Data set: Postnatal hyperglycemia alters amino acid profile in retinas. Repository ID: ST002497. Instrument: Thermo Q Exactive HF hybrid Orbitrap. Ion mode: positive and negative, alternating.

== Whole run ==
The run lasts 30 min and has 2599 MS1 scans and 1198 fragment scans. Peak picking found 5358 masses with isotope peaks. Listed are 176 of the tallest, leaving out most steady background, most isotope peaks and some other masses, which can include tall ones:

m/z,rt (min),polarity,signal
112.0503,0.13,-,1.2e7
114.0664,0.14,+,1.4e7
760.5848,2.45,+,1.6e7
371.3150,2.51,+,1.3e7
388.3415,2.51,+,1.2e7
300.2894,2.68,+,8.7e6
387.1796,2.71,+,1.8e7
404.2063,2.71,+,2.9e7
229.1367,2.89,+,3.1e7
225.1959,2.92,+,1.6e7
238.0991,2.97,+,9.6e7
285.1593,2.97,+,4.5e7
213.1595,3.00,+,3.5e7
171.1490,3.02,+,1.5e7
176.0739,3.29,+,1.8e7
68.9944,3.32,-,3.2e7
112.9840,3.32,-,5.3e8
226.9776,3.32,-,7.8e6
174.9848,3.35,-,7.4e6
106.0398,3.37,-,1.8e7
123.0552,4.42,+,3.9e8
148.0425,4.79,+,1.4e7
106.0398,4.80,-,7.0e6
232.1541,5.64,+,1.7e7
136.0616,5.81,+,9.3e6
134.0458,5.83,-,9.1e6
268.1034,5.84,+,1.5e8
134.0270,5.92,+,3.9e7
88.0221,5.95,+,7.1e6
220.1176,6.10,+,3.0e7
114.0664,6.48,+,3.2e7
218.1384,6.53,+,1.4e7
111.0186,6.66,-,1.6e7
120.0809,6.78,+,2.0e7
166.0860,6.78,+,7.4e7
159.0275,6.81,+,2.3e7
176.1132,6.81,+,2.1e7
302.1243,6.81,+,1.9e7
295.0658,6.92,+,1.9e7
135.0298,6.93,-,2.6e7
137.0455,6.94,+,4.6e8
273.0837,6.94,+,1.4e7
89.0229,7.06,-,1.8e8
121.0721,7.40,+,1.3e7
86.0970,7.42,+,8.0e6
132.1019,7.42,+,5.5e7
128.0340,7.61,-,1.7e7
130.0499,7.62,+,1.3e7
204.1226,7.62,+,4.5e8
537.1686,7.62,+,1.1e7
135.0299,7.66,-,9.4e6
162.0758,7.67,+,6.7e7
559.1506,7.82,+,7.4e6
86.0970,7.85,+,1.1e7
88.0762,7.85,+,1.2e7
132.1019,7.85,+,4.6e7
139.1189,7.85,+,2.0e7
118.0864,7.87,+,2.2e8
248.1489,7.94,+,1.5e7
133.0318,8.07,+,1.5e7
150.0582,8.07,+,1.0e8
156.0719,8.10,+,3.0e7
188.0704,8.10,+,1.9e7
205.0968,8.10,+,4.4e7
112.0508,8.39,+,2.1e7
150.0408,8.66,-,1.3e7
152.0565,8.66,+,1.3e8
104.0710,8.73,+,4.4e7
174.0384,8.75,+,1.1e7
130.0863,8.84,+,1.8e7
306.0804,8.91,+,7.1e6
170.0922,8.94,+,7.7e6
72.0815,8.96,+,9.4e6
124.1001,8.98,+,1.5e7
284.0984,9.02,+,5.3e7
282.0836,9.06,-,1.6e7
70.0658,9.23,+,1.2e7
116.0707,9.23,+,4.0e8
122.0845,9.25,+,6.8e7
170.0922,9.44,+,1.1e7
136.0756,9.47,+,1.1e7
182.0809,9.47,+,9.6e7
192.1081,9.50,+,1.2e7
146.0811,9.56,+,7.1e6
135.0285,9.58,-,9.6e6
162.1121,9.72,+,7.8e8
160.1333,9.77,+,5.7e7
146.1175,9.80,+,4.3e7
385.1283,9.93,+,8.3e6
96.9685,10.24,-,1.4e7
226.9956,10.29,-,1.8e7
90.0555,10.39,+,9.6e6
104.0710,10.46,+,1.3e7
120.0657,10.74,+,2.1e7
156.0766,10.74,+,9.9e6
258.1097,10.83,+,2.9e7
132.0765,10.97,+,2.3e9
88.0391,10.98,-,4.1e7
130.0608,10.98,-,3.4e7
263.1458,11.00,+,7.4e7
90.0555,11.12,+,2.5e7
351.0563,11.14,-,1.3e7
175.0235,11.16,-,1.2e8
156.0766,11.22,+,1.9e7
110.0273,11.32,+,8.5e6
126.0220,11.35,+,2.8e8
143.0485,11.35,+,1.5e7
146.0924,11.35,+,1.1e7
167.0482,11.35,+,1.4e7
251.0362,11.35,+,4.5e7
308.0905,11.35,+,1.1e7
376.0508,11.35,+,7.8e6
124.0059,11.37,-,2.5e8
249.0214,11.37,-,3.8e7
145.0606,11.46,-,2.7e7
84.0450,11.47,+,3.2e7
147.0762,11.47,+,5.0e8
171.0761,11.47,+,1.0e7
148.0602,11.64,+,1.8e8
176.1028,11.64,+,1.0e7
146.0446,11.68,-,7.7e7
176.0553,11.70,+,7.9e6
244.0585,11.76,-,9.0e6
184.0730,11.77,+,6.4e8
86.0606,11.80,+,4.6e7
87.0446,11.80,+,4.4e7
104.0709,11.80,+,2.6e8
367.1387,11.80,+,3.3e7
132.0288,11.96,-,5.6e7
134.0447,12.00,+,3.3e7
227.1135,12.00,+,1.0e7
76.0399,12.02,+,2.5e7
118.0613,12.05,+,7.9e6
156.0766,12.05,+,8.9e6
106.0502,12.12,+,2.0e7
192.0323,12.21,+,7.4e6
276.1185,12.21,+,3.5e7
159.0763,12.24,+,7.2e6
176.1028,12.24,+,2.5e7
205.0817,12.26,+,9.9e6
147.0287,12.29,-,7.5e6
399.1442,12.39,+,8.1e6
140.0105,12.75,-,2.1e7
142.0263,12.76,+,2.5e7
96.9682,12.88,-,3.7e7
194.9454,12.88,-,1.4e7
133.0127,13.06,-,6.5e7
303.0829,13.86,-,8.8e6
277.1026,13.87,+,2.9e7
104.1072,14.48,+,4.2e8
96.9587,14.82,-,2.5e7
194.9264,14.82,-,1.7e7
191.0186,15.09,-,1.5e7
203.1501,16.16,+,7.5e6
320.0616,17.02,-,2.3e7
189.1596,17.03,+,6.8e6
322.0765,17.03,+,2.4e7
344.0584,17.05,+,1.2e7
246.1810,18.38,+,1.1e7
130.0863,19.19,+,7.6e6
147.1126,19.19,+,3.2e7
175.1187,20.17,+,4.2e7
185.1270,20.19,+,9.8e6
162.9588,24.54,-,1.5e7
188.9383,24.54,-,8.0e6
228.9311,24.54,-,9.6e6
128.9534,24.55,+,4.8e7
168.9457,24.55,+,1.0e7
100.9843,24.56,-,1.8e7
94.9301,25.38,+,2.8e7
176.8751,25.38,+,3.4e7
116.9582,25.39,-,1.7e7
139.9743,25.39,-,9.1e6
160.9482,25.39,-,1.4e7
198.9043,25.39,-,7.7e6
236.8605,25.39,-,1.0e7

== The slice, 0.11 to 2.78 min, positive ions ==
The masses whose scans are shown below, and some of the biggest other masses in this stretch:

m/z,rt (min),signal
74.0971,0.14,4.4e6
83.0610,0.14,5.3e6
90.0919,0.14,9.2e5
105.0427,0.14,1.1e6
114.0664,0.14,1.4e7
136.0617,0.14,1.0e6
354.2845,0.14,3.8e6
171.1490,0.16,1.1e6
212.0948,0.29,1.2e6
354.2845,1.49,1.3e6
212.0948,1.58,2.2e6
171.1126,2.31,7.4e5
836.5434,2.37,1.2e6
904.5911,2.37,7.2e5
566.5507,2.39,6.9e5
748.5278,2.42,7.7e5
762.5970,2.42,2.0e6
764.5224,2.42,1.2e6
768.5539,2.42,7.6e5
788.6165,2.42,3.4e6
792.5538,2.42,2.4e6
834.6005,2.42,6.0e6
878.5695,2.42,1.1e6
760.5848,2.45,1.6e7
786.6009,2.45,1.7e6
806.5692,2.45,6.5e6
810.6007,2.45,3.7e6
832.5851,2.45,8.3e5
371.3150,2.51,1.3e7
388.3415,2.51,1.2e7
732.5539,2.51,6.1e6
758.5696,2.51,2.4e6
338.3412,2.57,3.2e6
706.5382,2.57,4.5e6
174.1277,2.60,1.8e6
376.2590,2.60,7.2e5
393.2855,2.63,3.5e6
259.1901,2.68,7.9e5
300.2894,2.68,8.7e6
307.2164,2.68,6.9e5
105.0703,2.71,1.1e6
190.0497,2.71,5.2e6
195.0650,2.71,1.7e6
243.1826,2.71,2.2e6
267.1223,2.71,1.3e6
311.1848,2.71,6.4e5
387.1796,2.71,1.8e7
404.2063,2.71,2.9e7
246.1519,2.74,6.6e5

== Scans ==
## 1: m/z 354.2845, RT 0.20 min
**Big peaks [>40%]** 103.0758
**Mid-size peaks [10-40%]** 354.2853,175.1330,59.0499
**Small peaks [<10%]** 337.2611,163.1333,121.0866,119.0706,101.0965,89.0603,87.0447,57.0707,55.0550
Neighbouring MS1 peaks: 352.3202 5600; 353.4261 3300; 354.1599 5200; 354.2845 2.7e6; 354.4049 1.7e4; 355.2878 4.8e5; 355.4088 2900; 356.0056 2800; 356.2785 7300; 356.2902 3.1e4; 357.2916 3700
Likely formula C17H36O6 ([M+NH4]+, ion C17H40NO6+).
Chance of each structure for C17H36O6 [M+NH4]+: CCCCOCCOCCOCOCCOCCOCCCC: 0.42; not listed: 0.58
Fragment ions: 354.2853 = C17H40NO6+ (precursor); 175.1330 = C9H19O3+; 103.0758 = C5H11O2+; 87.0447 = C4H7O2+; 59.0499 = C3H7O+

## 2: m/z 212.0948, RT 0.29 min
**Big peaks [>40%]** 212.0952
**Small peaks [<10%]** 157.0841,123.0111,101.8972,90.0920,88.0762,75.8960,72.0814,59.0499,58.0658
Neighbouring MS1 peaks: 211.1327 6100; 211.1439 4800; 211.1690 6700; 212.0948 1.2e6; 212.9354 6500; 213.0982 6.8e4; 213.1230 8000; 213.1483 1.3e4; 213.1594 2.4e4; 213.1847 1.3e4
The ion is C7H18NO4S+.
Fragment ions: 212.0952 = C7H18NO4S+ (precursor); 123.0111 = C3H7O3S+ (C4H11NO lost); 90.0920 = C4H12NO+; 88.0762 = C4H10NO+; 72.0814 = C4H10N+; 59.0499 = C3H7O+; 58.0658 = C3H8N+

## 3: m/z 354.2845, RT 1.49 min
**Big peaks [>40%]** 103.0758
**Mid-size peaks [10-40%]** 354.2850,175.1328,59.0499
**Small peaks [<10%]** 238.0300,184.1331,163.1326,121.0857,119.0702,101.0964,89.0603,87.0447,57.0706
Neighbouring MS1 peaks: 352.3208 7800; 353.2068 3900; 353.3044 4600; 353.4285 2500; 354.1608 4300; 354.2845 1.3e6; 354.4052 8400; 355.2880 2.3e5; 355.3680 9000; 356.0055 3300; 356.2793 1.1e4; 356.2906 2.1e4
Likely formula C17H36O6 ([M+NH4]+, ion C17H40NO6+).
Chance of each structure for C17H36O6 [M+NH4]+: CCCCOCCOCCOCOCCOCCOCCCC: 0.42; not listed: 0.58
Fragment ions: 354.2850 = C17H40NO6+ (precursor); 175.1328 = C9H19O3+; 119.0702 = C5H11O3+; 103.0758 = C5H11O2+; 87.0447 = C4H7O2+; 59.0499 = C3H7O+

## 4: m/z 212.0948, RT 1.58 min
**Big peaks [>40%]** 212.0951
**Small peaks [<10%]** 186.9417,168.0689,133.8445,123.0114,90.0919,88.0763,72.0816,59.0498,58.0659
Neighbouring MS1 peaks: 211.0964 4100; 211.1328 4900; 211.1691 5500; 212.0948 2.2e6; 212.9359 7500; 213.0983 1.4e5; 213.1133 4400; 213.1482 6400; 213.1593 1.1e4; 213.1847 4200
The ion is C7H18NO4S+. Class: Organic sulfonic acids and derivatives.
Fragment ions: 212.0951 = C7H18NO4S+ (precursor); 168.0689 = C5H14NO3S+ (C2H4O lost); 123.0114 = C3H7O3S+ (C4H11NO lost); 90.0919 = C4H12NO+; 88.0763 = C4H10NO+; 72.0816 = C4H10N+; 59.0498 = C3H7O+; 58.0659 = C3H8N+

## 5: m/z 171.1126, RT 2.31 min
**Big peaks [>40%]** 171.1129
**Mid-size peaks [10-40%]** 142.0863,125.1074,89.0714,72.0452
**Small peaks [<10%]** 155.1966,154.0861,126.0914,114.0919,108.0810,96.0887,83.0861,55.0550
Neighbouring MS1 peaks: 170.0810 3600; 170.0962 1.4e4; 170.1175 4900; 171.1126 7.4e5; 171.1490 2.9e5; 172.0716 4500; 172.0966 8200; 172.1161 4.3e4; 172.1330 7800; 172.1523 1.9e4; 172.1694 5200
The ion is C8H15N2O2+.
Fragment ions: 171.1129 = C8H15N2O2+ (precursor); 154.0861 = C8H12NO2+ (NH3 lost); 142.0863 = C7H12NO2+ (CH3N lost); 126.0914 = C7H12NO+ (CH3NO lost); 125.1074 = C7H13N2+ (CH2O2 lost); 114.0919 = C6H12NO+ (C2H3NO lost); 108.0810 = C7H10N+ (CH5NO2 lost); 89.0714 = C3H9N2O+ (C5H6O lost); 83.0861 = C6H11+ (C2H4N2O2 lost); 72.0452 = C3H6NO+ (C5H9NO lost); 55.0550 = C4H7+

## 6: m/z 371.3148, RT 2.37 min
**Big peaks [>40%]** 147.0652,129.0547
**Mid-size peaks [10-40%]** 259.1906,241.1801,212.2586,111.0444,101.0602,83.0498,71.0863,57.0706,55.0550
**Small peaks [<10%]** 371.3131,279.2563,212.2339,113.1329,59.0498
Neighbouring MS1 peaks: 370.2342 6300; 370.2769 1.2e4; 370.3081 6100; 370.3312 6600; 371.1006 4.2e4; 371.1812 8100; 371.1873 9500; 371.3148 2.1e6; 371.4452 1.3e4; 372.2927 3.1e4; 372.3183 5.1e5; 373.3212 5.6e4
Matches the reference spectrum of Di(2-ethylhexyl) adipate. Formula C22H42O4, ion [M+H]+, structure CCCCC(CC)COC(=O)CCCCC(=O)OCC(CC)CCCC.
Fragment ions: 371.3131 = C22H43O4+ (precursor); 259.1906 = C14H27O4+ (piece *OC(=O)CCCCC(=O)OCC(CC)CCCC); 241.1801 = C14H25O3+ (piece *C(=O)CCCCC(=O)OCC(CC)CCCC); 147.0652 = C6H11O4+; 129.0547 = C6H9O3+; 111.0444 = C6H7O2+; 101.0602 = C5H9O2+; 83.0498 = C5H7O+; 71.0863 = C5H11+; 59.0498 = C3H7O+; 57.0706 = C4H9+ (piece *CCCC); 55.0550 = C4H7+

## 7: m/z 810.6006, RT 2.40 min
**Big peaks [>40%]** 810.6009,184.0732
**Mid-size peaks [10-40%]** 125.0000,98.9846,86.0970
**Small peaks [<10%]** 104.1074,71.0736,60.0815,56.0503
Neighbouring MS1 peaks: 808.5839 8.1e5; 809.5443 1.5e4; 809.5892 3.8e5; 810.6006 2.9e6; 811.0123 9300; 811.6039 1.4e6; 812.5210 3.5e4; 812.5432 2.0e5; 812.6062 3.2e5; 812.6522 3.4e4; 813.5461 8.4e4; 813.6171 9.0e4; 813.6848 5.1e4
Level 3: PC 38:4 | C46H84NO8P | [M+H]+.
Fragment ions: 810.6009 = C46H85NO8P+ (precursor); 184.0732 = C5H15NO4P+; 125.0000 = C2H6O4P+; 98.9846 = H4O4P+; 86.0970 = C5H12N+; 60.0815 = C3H10N+

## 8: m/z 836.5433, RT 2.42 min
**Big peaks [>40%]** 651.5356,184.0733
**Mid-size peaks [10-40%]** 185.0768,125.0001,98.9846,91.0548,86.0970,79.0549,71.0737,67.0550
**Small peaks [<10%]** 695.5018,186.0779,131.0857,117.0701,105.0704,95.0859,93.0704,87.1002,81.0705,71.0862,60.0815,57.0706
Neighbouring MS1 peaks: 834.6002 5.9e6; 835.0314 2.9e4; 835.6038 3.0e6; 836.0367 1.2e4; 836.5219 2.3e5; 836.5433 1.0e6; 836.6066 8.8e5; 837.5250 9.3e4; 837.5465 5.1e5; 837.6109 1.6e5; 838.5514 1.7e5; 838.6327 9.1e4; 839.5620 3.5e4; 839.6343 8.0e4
Likely formula C46H78NO10P ([M+H]+, ion C46H79NO10P+). Class: Glycerophospholipids.
Fragment ions: 695.5018 = C40H72O7P+; 184.0733 = C5H15NO4P+; 131.0857 = C10H11+; 125.0001 = C2H6O4P+; 117.0701 = C9H9+; 105.0704 = C8H9+; 98.9846 = H4O4P+; 95.0859 = C7H11+; 93.0704 = C7H9+; 91.0548 = C7H7+; 86.0970 = C5H12N+; 81.0705 = C6H9+; 79.0549 = C6H7+; 71.0862 = C5H11+; 67.0550 = C5H7+; 60.0815 = C3H10N+; 57.0706 = C4H9+

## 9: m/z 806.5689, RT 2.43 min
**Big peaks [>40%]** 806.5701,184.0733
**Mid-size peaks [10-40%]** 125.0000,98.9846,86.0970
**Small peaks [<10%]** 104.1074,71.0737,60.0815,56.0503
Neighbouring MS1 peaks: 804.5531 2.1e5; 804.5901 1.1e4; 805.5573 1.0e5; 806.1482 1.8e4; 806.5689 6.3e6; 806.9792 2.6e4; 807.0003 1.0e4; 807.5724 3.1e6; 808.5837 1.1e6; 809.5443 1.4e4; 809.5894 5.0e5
phosphatidylcholine; PC 38:6; C46H80NO8P; [M+H]+. Sum composition; the individual chains are not resolved.
Fragment ions: 806.5701 = C46H81NO8P+ (precursor); 184.0733 = C5H15NO4P+; 125.0000 = C2H6O4P+; 98.9846 = H4O4P+; 86.0970 = C5H12N+; 60.0815 = C3H10N+

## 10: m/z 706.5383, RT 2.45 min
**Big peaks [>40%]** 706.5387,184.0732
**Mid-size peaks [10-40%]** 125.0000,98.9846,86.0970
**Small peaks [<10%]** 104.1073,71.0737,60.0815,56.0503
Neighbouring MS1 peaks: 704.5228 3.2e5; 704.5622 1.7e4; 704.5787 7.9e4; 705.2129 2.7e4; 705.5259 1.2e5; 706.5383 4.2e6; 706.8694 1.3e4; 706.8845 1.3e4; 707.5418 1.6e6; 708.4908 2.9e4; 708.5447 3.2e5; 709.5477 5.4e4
phosphatidylcholine; PC 30:0; C38H76NO8P; [M+H]+.
Fragment ions: 706.5387 = C38H77NO8P+ (precursor); 184.0732 = C5H15NO4P+; 125.0000 = C2H6O4P+; 98.9846 = H4O4P+; 86.0970 = C5H12N+; 60.0815 = C3H10N+

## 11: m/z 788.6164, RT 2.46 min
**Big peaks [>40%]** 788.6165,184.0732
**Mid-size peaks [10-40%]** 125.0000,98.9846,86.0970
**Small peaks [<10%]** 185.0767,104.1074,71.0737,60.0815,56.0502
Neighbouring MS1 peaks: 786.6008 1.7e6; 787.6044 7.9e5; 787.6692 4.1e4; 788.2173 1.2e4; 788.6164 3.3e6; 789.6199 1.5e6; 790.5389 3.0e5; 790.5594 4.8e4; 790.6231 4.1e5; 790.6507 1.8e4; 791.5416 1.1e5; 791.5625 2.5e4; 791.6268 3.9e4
[M+H]+ of PC 36:1, C44H86NO8P (rule-based lipid annotation).
Fragment ions: 788.6165 = C44H87NO8P+ (precursor); 184.0732 = C5H15NO4P+; 125.0000 = C2H6O4P+; 98.9846 = H4O4P+; 86.0970 = C5H12N+; 60.0815 = C3H10N+

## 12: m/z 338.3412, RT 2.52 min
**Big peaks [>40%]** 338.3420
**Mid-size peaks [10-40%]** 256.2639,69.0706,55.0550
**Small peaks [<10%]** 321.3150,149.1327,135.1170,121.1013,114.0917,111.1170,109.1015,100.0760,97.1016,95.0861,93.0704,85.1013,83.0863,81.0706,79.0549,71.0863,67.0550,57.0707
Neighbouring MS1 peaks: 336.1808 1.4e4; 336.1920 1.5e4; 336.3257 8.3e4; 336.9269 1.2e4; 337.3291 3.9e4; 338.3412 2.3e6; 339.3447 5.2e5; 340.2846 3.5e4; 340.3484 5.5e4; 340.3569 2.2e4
The ion is C22H44NO+.
Fragment ions: 338.3420 = C22H44NO+ (precursor); 321.3150 = C22H41O+ (NH3 lost); 256.2639 = C16H34NO+ (C6H10 lost); 149.1327 = C11H17+; 135.1170 = C10H15+; 121.1013 = C9H13+; 114.0917 = C6H12NO+; 111.1170 = C8H15+; 109.1015 = C8H13+; 100.0760 = C5H10NO+; 97.1016 = C7H13+; 95.0861 = C7H11+; 93.0704 = C7H9+; 85.1013 = C6H13+; 83.0863 = C6H11+; 81.0706 = C6H9+; 79.0549 = C6H7+; 71.0863 = C5H11+; 69.0706 = C5H9+; 67.0550 = C5H7+; 57.0707 = C4H9+; 55.0550 = C4H7+

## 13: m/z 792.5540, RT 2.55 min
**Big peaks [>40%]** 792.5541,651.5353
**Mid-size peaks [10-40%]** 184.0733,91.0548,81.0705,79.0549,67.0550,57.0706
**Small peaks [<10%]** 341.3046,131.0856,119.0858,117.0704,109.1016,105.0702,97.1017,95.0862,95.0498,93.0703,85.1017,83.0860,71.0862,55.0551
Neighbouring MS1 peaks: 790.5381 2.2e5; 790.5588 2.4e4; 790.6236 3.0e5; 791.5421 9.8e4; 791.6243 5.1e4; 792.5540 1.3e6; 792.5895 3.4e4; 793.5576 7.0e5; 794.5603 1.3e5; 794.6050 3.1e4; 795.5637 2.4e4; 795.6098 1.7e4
The ion is C45H79NO8P+. Class: Glycerophospholipids.
Fragment ions: 792.5541 = C45H79NO8P+ (precursor); 651.5353 = C43H71O4+; 341.3046 = C21H41O3+; 184.0733 = C5H15NO4P+; 131.0856 = C10H11+; 119.0858 = C9H11+; 117.0704 = C9H9+; 109.1016 = C8H13+; 105.0702 = C8H9+; 97.1017 = C7H13+; 95.0862 = C7H11+; 95.0498 = C6H7O+; 93.0703 = C7H9+; 91.0548 = C7H7+; 85.1017 = C6H13+; 83.0860 = C6H11+; 81.0705 = C6H9+; 79.0549 = C6H7+; 71.0862 = C5H11+; 67.0550 = C5H7+; 57.0706 = C4H9+; 55.0551 = C4H7+

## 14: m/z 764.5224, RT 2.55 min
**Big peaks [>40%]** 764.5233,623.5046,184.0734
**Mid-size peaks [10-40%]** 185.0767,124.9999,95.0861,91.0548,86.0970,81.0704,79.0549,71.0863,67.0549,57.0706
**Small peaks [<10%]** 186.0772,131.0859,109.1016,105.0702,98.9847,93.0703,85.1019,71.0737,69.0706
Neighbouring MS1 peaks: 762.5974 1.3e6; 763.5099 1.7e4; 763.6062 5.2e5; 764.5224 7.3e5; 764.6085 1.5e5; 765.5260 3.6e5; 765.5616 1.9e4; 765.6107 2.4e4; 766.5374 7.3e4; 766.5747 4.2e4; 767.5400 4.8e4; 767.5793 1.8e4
Tentative composition C43H75NO8P+. Class: Glycerophospholipids.
Fragment ions: 764.5233 = C43H75NO8P+ (precursor); 623.5046 = C41H67O4+; 184.0734 = C5H15NO4P+; 131.0859 = C10H11+; 124.9999 = C2H6O4P+; 109.1016 = C8H13+; 105.0702 = C8H9+; 98.9847 = H4O4P+; 95.0861 = C7H11+; 93.0703 = C7H9+; 91.0548 = C7H7+; 86.0970 = C5H12N+; 85.1019 = C6H13+; 81.0704 = C6H9+; 79.0549 = C6H7+; 71.0863 = C5H11+; 69.0706 = C5H9+; 67.0549 = C5H7+; 57.0706 = C4H9+

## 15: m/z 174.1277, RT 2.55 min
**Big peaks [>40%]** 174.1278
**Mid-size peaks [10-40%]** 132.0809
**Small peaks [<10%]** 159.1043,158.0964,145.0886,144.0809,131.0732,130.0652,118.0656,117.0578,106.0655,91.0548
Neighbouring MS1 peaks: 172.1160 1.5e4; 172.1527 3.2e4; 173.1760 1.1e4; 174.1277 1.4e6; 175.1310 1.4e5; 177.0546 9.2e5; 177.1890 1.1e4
[M+H]+ of 2,2,4-Trimethyl-1,2-dihydroquinoline (C12H15N); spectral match. CC1=CC(C)(C)Nc2ccccc21.
Fragment ions: 174.1278 = C12H16N+ (precursor); 159.1043 = C11H13N+•; 158.0964 = C11H12N+ (CH4 lost); 145.0886 = C10H11N+•; 144.0809 = C10H10N+ (C2H6 lost); 132.0809 = C9H10N+ (C3H6 lost); 131.0732 = C9H9N+•; 130.0652 = C9H8N+ (C3H8 lost); 118.0656 = C8H8N+ (C4H8 lost); 117.0578 = C8H7N+•; 106.0655 = C7H8N+ (C5H8 lost); 91.0548 = C7H7+ (C5H9N lost)

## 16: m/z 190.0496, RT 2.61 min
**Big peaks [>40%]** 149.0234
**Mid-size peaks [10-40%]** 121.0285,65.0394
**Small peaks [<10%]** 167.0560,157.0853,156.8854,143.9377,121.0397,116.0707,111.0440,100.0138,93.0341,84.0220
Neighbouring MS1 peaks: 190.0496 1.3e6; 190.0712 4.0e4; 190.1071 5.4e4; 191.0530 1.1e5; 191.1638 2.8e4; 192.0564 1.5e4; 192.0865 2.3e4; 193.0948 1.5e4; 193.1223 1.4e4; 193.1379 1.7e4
The ion is C10H8NO3+.
Fragment ions: 149.0234 = C8H5O3+ (C2H3N lost); 121.0285 = C7H5O2+ (C3H3NO lost); 65.0394 = C5H5+

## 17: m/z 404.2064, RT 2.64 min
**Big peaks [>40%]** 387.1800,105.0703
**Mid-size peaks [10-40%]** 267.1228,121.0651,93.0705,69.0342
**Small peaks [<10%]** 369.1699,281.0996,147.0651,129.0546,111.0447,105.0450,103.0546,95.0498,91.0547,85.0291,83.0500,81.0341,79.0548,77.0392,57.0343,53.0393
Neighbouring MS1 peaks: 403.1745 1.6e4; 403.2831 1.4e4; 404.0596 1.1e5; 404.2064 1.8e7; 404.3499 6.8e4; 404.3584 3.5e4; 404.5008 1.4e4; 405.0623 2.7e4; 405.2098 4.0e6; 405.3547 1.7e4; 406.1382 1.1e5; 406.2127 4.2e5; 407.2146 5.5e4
Likely formula C22H26O6 ([M+NH4]+, ion C22H30NO6+).
Chance of each structure for C22H26O6 [M+NH4]+: Cc1ccc(C2OC3COC(c4ccc(C)cc4)OC3C(C(O)CO)O2)cc1: 0.47; Cc1cccc(C2OC3COC(c4cccc(C)c4)OC3C(C(O)CO)O2)c1: 0.06; Cc1ccccc1C1OC2COC(c3ccccc3C)OC2C(C(O)CO)O1: 0.05; Cc1ccc(C2OCC(C3OC(c4ccc(C)cc4)OC3C(O)CO)O2)cc1: 0.04; not listed: 0.38
Fragment ions: 387.1800 = C22H27O6+ (NH3 lost); 267.1228 = C14H19O5+; 147.0651 = C6H11O4+; 129.0546 = C6H9O3+; 121.0651 = C8H9O+; 105.0703 = C8H9+; 93.0705 = C7H9+; 91.0547 = C7H7+; 79.0548 = C6H7+; 69.0342 = C4H5O+

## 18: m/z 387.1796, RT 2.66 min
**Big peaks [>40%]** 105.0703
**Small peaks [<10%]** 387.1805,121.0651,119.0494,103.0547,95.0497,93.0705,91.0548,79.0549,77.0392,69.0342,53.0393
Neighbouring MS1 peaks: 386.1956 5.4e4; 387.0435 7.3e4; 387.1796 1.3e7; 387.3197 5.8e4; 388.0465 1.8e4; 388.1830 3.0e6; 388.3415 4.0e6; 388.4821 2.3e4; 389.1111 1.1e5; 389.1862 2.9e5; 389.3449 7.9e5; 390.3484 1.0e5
Comes out with scan 17, and together they fit one molecule, C22H26O6, as [M+NH4]+ there and [M+H]+ here. So this ion is probably C22H27O6+.
Fragment ions: 387.1805 = C22H27O6+ (precursor); 121.0651 = C8H9O+; 105.0703 = C8H9+; 103.0547 = C8H7+; 79.0549 = C6H7+

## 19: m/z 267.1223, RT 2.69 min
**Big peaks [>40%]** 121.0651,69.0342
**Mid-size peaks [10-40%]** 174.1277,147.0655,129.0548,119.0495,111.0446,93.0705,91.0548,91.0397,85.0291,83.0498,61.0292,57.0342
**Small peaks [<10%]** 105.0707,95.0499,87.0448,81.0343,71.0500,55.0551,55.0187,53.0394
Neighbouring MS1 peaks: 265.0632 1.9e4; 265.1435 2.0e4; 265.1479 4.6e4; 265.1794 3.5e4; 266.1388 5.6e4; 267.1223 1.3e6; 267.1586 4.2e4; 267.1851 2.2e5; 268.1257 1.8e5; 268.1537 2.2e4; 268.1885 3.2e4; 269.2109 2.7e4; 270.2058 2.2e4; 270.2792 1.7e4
Elutes with scan 17, which has this ion among its fragments, so it may be a piece broken off in the ion source. Going by this scan only: The ion is C14H19O5+.
Chance of each structure for C14H20O6 [M+H-H2O]+: Cc1ccc(C2OC(CO)C(O)C(C(O)CO)O2)cc1: 0.06; Cc1ccc(C2OCC(O)C(C(O)C(O)CO)O2)cc1: 0.06; not listed: 0.88
Fragment ions: 147.0655 = C6H11O4+; 129.0548 = C6H9O3+; 121.0651 = C8H9O+; 119.0495 = C8H7O+; 111.0446 = C6H7O2+; 105.0707 = C8H9+; 95.0499 = C6H7O+; 93.0705 = C7H9+; 91.0548 = C7H7+; 91.0397 = C3H7O3+; 85.0291 = C4H5O2+; 83.0498 = C5H7O+; 81.0343 = C5H5O+; 69.0342 = C4H5O+; 61.0292 = C2H5O2+; 57.0342 = C3H5O+; 55.0551 = C4H7+

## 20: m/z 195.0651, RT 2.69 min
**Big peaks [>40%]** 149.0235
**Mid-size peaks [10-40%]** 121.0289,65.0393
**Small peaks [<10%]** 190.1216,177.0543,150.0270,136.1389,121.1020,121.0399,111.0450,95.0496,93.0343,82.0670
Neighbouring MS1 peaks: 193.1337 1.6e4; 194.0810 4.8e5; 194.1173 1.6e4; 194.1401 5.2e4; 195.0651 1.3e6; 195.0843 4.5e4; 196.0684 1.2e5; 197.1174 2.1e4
The ion is C10H11O4+.
Fragment ions: 177.0543 = C10H9O3+ (H2O lost); 149.0235 = C8H5O3+ (C2H6O lost); 121.0289 = C7H5O2+ (C3H6O2 lost); 65.0393 = C5H5+

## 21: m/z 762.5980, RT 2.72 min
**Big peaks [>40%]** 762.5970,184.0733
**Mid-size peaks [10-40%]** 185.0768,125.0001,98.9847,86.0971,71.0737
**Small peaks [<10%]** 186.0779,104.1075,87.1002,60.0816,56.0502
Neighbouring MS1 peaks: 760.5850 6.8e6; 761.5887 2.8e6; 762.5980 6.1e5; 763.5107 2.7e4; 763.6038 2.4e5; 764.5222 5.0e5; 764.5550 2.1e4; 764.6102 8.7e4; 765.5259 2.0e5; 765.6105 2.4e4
Fragments are those of a phosphatidylcholine. Mass fits PC 34:0, C42H84NO8P, as [M+H]+. Only the total of carbons and double bonds is known.
Fragment ions: 762.5970 = C42H85NO8P+ (precursor); 184.0733 = C5H15NO4P+; 125.0001 = C2H6O4P+; 98.9847 = H4O4P+; 86.0971 = C5H12N+; 60.0816 = C3H10N+

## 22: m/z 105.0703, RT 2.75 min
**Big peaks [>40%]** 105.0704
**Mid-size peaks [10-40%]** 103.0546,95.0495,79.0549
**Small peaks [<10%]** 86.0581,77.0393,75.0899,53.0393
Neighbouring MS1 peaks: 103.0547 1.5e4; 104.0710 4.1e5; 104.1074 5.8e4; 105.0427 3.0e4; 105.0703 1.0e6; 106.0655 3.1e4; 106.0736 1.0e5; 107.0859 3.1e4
Appears at about the same time as scan 17, whose fragments include this mass, so it may be a piece formed before the scan. Without that clue: The ion is C8H9+.

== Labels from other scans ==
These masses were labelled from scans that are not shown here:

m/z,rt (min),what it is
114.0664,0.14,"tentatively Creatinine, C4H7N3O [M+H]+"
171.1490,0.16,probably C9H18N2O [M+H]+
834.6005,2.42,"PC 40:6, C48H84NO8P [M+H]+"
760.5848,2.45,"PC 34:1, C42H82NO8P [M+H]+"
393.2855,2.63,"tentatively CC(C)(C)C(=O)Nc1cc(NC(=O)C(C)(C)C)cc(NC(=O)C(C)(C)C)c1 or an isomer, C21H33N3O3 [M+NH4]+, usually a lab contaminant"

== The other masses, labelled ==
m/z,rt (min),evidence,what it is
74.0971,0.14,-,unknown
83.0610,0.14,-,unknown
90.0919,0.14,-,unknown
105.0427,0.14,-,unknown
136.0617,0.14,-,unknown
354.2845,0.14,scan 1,probably C17H36O6 [M+NH4]+
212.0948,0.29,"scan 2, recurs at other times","C7H18NO4S+ (perhaps background, or a peak's tail)"
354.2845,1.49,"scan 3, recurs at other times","probably C17H36O6 [M+NH4]+ (perhaps background, or a peak's tail)"
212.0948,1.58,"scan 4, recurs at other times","C7H18NO4S+ (perhaps background, or a peak's tail)"
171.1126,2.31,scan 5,C8H15N2O2+
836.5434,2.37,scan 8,probably C46H78NO10P [M+H]+
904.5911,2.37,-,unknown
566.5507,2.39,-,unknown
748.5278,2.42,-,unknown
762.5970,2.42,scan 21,"PC 34:0, C42H84NO8P [M+H]+"
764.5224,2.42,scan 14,tentatively C43H75NO8P+
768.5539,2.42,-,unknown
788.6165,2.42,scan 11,"PC 36:1, C44H86NO8P [M+H]+"
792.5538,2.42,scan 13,C45H79NO8P+
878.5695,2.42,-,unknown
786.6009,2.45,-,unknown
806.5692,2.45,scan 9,"PC 38:6, C46H80NO8P [M+H]+"
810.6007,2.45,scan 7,"PC 38:4, C46H84NO8P [M+H]+"
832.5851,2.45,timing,probably [M+Na]+ of the molecule that gives 810.6007 (PC 38:4)
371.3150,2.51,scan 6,"putatively Di(2-ethylhexyl) adipate, C22H42O4 [M+H]+, usually a lab contaminant"
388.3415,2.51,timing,"probably [M+NH4]+ of the molecule that gives 371.3150 (putatively Di(2-ethylhexyl) adipate), usually a lab contaminant"
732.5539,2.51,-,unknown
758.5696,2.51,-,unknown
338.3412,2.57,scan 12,C22H44NO+
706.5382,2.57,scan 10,"PC 30:0, C38H76NO8P [M+H]+"
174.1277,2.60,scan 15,"putatively 2,2,4-Trimethyl-1,2-dihydroquinoline, C12H15N [M+H]+, usually a lab contaminant"
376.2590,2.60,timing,"probably [M+H]+ of the molecule that gives 393.2855 (C21H33N3O3), usually a lab contaminant"
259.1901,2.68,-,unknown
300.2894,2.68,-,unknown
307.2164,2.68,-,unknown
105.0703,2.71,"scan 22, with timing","C8H9+, probably an in-source fragment of the molecule that gives 404.2063 (C22H26O6)"
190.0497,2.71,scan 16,C10H8NO3+
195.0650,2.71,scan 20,C10H11O4+
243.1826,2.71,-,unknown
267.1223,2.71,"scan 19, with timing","C14H19O5+, probably an in-source fragment of the molecule that gives 404.2063 (C22H26O6)"
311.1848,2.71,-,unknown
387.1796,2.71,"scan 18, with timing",probably [M+H]+ of the molecule that gives 404.2063 (C22H26O6)
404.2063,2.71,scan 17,probably C22H26O6 [M+NH4]+
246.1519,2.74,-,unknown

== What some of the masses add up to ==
- At 2.45 min, 2 masses probably come from one molecule, PC 38:4 (C46H84NO8P): 810.6007 [M+H]+ and 832.5851 [M+Na]+.
- At 2.51 min, 2 masses probably come from one molecule, putatively Di(2-ethylhexyl) adipate (C22H42O4), usually a lab contaminant: 371.3150 [M+H]+ and 388.3415 [M+NH4]+.
- At 2.63 min, 2 masses probably come from one molecule, tentatively CC(C)(C)C(=O)Nc1cc(NC(=O)C(C)(C)C)cc(NC(=O)C(C)(C)C)c1 or an isomer (C21H33N3O3), usually a lab contaminant: 393.2855 [M+NH4]+ and 376.2590 [M+H]+.
- At 2.71 min, 4 masses probably come from one molecule, C22H26O6: 404.2063 [M+NH4]+, 387.1796 [M+H]+, 105.0703 fragment and 267.1223 fragment.